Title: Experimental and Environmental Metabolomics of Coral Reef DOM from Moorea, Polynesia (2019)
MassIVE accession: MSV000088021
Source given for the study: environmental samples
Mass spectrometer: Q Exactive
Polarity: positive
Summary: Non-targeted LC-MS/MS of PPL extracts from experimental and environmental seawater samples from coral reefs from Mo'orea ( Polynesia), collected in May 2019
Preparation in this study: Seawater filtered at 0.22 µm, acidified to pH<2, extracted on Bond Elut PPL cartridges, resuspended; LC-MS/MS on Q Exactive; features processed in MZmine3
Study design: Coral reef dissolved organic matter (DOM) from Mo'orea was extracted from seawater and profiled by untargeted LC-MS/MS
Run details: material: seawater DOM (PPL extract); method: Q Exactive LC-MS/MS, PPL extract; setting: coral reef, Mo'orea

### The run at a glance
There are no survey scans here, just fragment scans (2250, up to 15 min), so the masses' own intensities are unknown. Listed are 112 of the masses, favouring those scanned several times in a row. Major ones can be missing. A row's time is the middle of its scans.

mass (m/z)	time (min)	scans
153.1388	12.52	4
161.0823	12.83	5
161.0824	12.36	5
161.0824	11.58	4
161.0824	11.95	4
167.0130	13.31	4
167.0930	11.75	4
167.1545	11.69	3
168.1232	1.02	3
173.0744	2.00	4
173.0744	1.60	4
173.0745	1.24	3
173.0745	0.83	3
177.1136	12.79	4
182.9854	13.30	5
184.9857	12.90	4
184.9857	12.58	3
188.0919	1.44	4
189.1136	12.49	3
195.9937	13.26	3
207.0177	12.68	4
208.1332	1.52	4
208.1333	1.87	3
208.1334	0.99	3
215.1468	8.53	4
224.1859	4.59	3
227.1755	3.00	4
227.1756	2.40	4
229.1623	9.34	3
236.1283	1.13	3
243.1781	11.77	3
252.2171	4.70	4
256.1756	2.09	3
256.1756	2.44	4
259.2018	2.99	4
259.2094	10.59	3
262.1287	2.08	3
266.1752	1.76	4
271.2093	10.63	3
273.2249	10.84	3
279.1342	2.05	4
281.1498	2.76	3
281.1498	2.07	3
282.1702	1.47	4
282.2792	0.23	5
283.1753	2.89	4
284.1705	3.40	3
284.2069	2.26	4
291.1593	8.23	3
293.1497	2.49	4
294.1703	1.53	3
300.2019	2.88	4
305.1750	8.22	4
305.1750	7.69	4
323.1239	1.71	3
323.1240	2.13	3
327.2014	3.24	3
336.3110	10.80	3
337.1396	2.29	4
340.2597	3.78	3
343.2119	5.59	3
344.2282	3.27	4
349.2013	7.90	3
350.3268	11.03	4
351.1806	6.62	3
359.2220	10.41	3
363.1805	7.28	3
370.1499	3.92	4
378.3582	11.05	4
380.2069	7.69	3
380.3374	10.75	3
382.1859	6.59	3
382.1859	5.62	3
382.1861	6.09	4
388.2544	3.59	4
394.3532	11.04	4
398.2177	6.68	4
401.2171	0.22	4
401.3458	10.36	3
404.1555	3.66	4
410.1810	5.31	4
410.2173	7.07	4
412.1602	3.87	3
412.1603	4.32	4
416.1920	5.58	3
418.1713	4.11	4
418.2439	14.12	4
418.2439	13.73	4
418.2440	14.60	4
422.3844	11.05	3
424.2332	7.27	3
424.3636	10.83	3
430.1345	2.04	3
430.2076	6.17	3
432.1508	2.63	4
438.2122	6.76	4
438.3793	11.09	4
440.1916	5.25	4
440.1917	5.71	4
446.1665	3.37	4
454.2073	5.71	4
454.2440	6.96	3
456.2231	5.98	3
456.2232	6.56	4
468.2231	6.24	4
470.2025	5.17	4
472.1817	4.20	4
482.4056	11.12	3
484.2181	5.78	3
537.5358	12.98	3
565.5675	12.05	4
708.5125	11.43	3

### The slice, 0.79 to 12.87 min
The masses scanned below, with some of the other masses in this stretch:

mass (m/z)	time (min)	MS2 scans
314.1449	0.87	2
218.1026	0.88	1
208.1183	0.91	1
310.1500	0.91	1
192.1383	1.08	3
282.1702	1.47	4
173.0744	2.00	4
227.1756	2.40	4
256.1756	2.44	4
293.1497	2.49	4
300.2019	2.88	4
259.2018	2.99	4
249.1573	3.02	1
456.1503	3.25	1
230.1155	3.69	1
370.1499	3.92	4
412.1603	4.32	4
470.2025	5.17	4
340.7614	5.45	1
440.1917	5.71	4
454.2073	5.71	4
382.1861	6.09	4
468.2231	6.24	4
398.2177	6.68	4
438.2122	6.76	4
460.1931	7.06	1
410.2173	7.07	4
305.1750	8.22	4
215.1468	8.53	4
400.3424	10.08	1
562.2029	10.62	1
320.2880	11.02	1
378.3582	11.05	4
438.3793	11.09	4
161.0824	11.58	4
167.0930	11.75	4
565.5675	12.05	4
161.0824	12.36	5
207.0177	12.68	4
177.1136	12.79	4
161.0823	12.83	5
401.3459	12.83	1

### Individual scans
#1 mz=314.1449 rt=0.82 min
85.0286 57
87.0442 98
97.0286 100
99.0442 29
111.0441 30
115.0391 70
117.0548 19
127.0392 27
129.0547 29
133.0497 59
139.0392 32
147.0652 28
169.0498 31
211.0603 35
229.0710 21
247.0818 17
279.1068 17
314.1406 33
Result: C11H24NO9+; most likely C11H20O9 as [M+NH4]+. No structure assigned. Estimated probability 0.97. Likely class: Organooxygen compounds.
Assigned peaks: 85.0286: C4H5O2+; 87.0442: C4H7O2+; 97.0286: C5H5O2+; 99.0442: C5H7O2+; 111.0441: C6H7O2+; 115.0391: C5H7O3+; 117.0548: C5H9O3+; 127.0392: C6H7O3+; 129.0547: C6H9O3+; 133.0497: C5H9O4+; 139.0392: C7H7O3+; 147.0652: C6H11O4+; 169.0498: C8H9O4+; 211.0603: C10H11O5+; 229.0710: C10H13O6+; 247.0818: C10H15O7+

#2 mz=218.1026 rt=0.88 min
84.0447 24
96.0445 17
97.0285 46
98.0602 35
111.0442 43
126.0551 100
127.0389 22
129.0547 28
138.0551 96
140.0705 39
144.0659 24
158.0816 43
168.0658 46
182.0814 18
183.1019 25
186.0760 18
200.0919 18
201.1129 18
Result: The ion is C9H16NO5+. Estimated probability 1.00.
Assigned peaks: 84.0447: C4H6NO+; 96.0445: C5H6NO+; 97.0285: C5H5O2+; 98.0602: C5H8NO+; 111.0442: C6H7O2+; 126.0551: C6H8NO2+ (loss of C3H8O3); 127.0389: C6H7O3+ (loss of C3H9NO2); 129.0547: C6H9O3+ (loss of C3H7NO2); 138.0551: C7H8NO2+; 140.0705: C7H10NO2+ (loss of C2H6O3); 144.0659: C6H10NO3+ (loss of C3H6O2); 158.0816: C7H12NO3+ (loss of C2H4O2); 168.0658: C8H10NO3+; 182.0814: C9H12NO3+ (loss of 2 H2O); 186.0760: C8H12NO4+ (loss of CH4O); 200.0919: C9H14NO4+ (loss of H2O)

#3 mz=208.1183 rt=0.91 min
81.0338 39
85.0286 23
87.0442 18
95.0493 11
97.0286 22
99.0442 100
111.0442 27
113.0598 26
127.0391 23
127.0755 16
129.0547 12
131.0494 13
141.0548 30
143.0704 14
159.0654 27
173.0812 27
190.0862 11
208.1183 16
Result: C8H18NO5+; most likely C8H14O5 as [M+NH4]+. No structure assigned. Estimated probability 0.95.
Assigned peaks: 81.0338: C5H5O+; 85.0286: C4H5O2+; 87.0442: C4H7O2+; 95.0493: C6H7O+; 97.0286: C5H5O2+; 99.0442: C5H7O2+; 111.0442: C6H7O2+; 113.0598: C6H9O2+; 127.0391: C6H7O3+; 127.0755: C7H11O2+; 129.0547: C6H9O3+; 141.0548: C7H9O3+; 143.0704: C7H11O3+; 159.0654: C7H11O4+; 173.0812: C8H13O4+ (loss of H2O + NH3); 208.1183: precursor

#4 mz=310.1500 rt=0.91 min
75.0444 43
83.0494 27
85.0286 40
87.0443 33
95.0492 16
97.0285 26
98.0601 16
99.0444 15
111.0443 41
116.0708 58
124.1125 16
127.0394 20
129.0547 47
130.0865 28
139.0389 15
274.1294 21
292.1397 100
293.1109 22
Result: Tentative composition C12H24NO8+. Estimated probability 0.88.
Assigned peaks: 75.0444: C3H7O2+; 83.0494: C5H7O+; 85.0286: C4H5O2+; 87.0443: C4H7O2+; 95.0492: C6H7O+; 97.0285: C5H5O2+; 98.0601: C5H8NO+; 99.0444: C5H7O2+; 111.0443: C6H7O2+; 116.0708: C5H10NO2+; 124.1125: C8H14N+; 127.0394: C6H7O3+; 129.0547: C6H9O3+; 130.0865: C6H12NO2+; 139.0389: C7H7O3+; 274.1294: C12H20NO6+ (loss of 2 H2O); 292.1397: C12H22NO7+ (loss of H2O)

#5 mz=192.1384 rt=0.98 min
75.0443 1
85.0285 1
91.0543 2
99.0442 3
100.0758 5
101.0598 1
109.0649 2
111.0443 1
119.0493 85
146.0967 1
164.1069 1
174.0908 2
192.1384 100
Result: The ion is C12H18NO+. Estimated probability 1.00. Likely class: Benzene and substituted derivatives.
Assigned peaks: 100.0758: C5H10NO+ (loss of C7H8); 119.0493: C8H7O+ (loss of C4H11N); 192.1384: precursor

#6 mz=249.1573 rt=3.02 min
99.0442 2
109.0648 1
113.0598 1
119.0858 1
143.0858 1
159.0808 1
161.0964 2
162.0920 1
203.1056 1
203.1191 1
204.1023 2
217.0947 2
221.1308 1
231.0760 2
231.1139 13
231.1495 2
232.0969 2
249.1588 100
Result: Tentative composition C12H22N2NaO2+. This ion alone may not settle the call.

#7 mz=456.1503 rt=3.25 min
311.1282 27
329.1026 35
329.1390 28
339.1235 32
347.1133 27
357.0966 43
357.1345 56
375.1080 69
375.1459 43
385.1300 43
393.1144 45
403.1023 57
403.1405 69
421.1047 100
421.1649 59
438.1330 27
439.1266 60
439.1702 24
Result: Tentative composition C20H26NO11+. Estimated probability 0.53.
Assigned peaks: 311.1282: C19H19O4+; 329.1026: C18H17O6+; 329.1390: C19H21O5+; 347.1133: C18H19O7+; 357.0966: C19H17O7+; 375.1080: C19H19O8+; 403.1023: C20H19O9+ (loss of 2 H2O + NH3)

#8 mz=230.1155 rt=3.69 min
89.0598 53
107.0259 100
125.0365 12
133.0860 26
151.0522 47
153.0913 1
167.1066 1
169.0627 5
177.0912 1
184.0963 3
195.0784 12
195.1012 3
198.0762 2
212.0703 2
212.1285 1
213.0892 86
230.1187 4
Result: [M+NH4]+ of C8H17ClO4, probably 2-[2-[2-(2-chloroethoxy)ethoxy]ethoxy]ethanol, OCCOCCOCCOCCCl. Estimated probability 0.72. Likely class: Organooxygen compounds.
Structure candidates for C8H17ClO4 [M+NH4]+, most likely first: 2-[2-[2-(2-chloroethoxy)ethoxy]ethoxy]ethanol, OCCOCCOCCOCCCl 0.72; other 0.28
Assigned peaks: 89.0598: C4H9O2+ (piece *CCOCCO); 107.0259: C4H8ClO+ (piece *CCOCCCl); 125.0365: C4H10ClO2+ (piece *OCCOCCCl); 133.0860: C6H13O3+ (piece *CCOCCOCCO); 151.0522: C6H12ClO2+ (piece *CCOCCOCCCl); 169.0627: C6H14ClO3+ (piece *OCCOCCOCCCl); 195.0784: C8H16ClO3+ (loss of H2O + NH3); 213.0892: C8H18ClO4+ (loss of NH3)

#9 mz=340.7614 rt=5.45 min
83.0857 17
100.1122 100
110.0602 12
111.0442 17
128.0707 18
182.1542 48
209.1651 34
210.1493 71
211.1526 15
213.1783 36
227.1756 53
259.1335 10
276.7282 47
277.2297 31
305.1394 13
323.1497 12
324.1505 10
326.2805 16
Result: By mass alone: 128.0707 C6H10NO2+, 111.0442 C6H7O2+, 110.0602 C6H8NO+, 100.1122 C6H14N+, 83.0857 C6H11+. Formula: undetermined. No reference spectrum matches.

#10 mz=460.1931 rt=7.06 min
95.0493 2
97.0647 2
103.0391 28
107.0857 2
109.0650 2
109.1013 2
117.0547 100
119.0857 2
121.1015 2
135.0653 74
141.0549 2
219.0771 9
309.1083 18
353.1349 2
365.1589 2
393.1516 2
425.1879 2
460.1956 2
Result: Tentative composition C22H31NNaO8+. This ion alone may not settle the call. Estimated probability 0.68.
Assigned peaks: 103.0391: C4H7O3+; 117.0547: C5H9O3+; 135.0653: C5H11O4+; 460.1956: precursor

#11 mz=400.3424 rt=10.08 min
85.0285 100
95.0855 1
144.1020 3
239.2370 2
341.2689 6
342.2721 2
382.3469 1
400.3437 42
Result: The ion is C23H46NO4+. Estimated probability 1.00. Likely class: Fatty Acyls.
Assigned peaks: 85.0285: C4H5O2+; 341.2689: C20H37O4+ (loss of C3H9N); 400.3437: precursor

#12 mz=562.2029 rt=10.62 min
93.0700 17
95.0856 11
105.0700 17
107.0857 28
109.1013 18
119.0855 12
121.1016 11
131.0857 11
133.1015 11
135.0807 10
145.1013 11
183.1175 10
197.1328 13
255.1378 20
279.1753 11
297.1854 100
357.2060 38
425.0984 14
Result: By mass alone: 145.1013 C11H13+, 135.0807 C9H11O+, 133.1015 C10H13+, 131.0857 C10H11+, 121.1016 C9H13+, 119.0855 C9H11+, 109.1013 C8H13+, 107.0857 C8H11+, 105.0700 C8H9+, 95.0856 C7H11+, 93.0700 C7H9+. Formula: undetermined. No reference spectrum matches.

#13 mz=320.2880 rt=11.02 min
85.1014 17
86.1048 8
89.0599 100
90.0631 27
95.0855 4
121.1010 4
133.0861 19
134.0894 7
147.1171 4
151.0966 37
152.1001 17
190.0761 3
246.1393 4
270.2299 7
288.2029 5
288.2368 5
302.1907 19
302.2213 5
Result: [M+H]+ of C18H38O4; a weak lead is Triethylene Glycol Monododecyl Ether, CCCCCCCCCCCCOCCOCCOCCO or something close to it. The selected precursor is its M+1 isotope peak. Estimated probability 0.51.

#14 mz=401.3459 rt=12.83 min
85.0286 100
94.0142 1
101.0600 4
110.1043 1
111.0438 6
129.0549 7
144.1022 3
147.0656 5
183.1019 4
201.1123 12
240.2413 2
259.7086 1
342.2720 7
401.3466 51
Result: By mass alone: 147.0656 C6H11O4+, 129.0549 C6H9O3+, 111.0438 C6H7O2+, 85.0286 C4H5O2+. Formula: undetermined. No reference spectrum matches.

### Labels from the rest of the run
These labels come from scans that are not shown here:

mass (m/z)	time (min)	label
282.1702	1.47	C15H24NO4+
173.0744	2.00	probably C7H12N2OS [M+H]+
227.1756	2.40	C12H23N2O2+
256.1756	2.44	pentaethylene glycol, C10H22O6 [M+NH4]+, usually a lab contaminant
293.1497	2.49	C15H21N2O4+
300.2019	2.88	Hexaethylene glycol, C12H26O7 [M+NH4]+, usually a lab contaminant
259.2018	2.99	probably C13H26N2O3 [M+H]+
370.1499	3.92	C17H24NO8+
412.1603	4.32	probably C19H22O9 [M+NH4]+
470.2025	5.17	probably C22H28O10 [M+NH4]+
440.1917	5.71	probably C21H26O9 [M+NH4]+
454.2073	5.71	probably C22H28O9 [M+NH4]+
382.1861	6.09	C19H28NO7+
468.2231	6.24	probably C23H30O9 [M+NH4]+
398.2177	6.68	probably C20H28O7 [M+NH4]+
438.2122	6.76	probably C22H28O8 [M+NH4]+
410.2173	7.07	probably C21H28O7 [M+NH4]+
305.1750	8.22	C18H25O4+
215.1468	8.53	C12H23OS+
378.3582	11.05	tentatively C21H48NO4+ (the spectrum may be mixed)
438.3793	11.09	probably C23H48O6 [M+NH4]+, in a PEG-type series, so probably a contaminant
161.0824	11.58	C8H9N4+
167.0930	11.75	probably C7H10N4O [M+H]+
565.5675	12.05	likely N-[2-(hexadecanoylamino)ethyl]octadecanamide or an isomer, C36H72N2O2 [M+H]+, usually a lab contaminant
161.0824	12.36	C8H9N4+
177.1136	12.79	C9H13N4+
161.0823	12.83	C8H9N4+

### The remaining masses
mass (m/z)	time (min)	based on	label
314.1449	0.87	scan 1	probably C11H20O9 [M+NH4]+
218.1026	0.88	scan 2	C9H16NO5+
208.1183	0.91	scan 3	probably C8H14O5 [M+NH4]+
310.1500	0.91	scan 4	tentatively C12H24NO8+
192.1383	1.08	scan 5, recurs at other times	C12H18NO+ (perhaps background, or a peak's tail)
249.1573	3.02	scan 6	tentatively C12H22N2NaO2+
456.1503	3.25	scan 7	tentatively C20H26NO11+
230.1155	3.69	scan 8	likely 2-[2-[2-(2-chloroethoxy)ethoxy]ethoxy]ethanol, C8H17ClO4 [M+NH4]+, usually a lab contaminant
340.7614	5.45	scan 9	unlabelled
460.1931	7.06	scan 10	tentatively C22H31NNaO8+
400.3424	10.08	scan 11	C23H46NO4+
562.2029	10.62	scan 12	unlabelled
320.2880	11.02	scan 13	perhaps an isotope peak of C18H39O4+
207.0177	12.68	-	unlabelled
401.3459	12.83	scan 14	unlabelled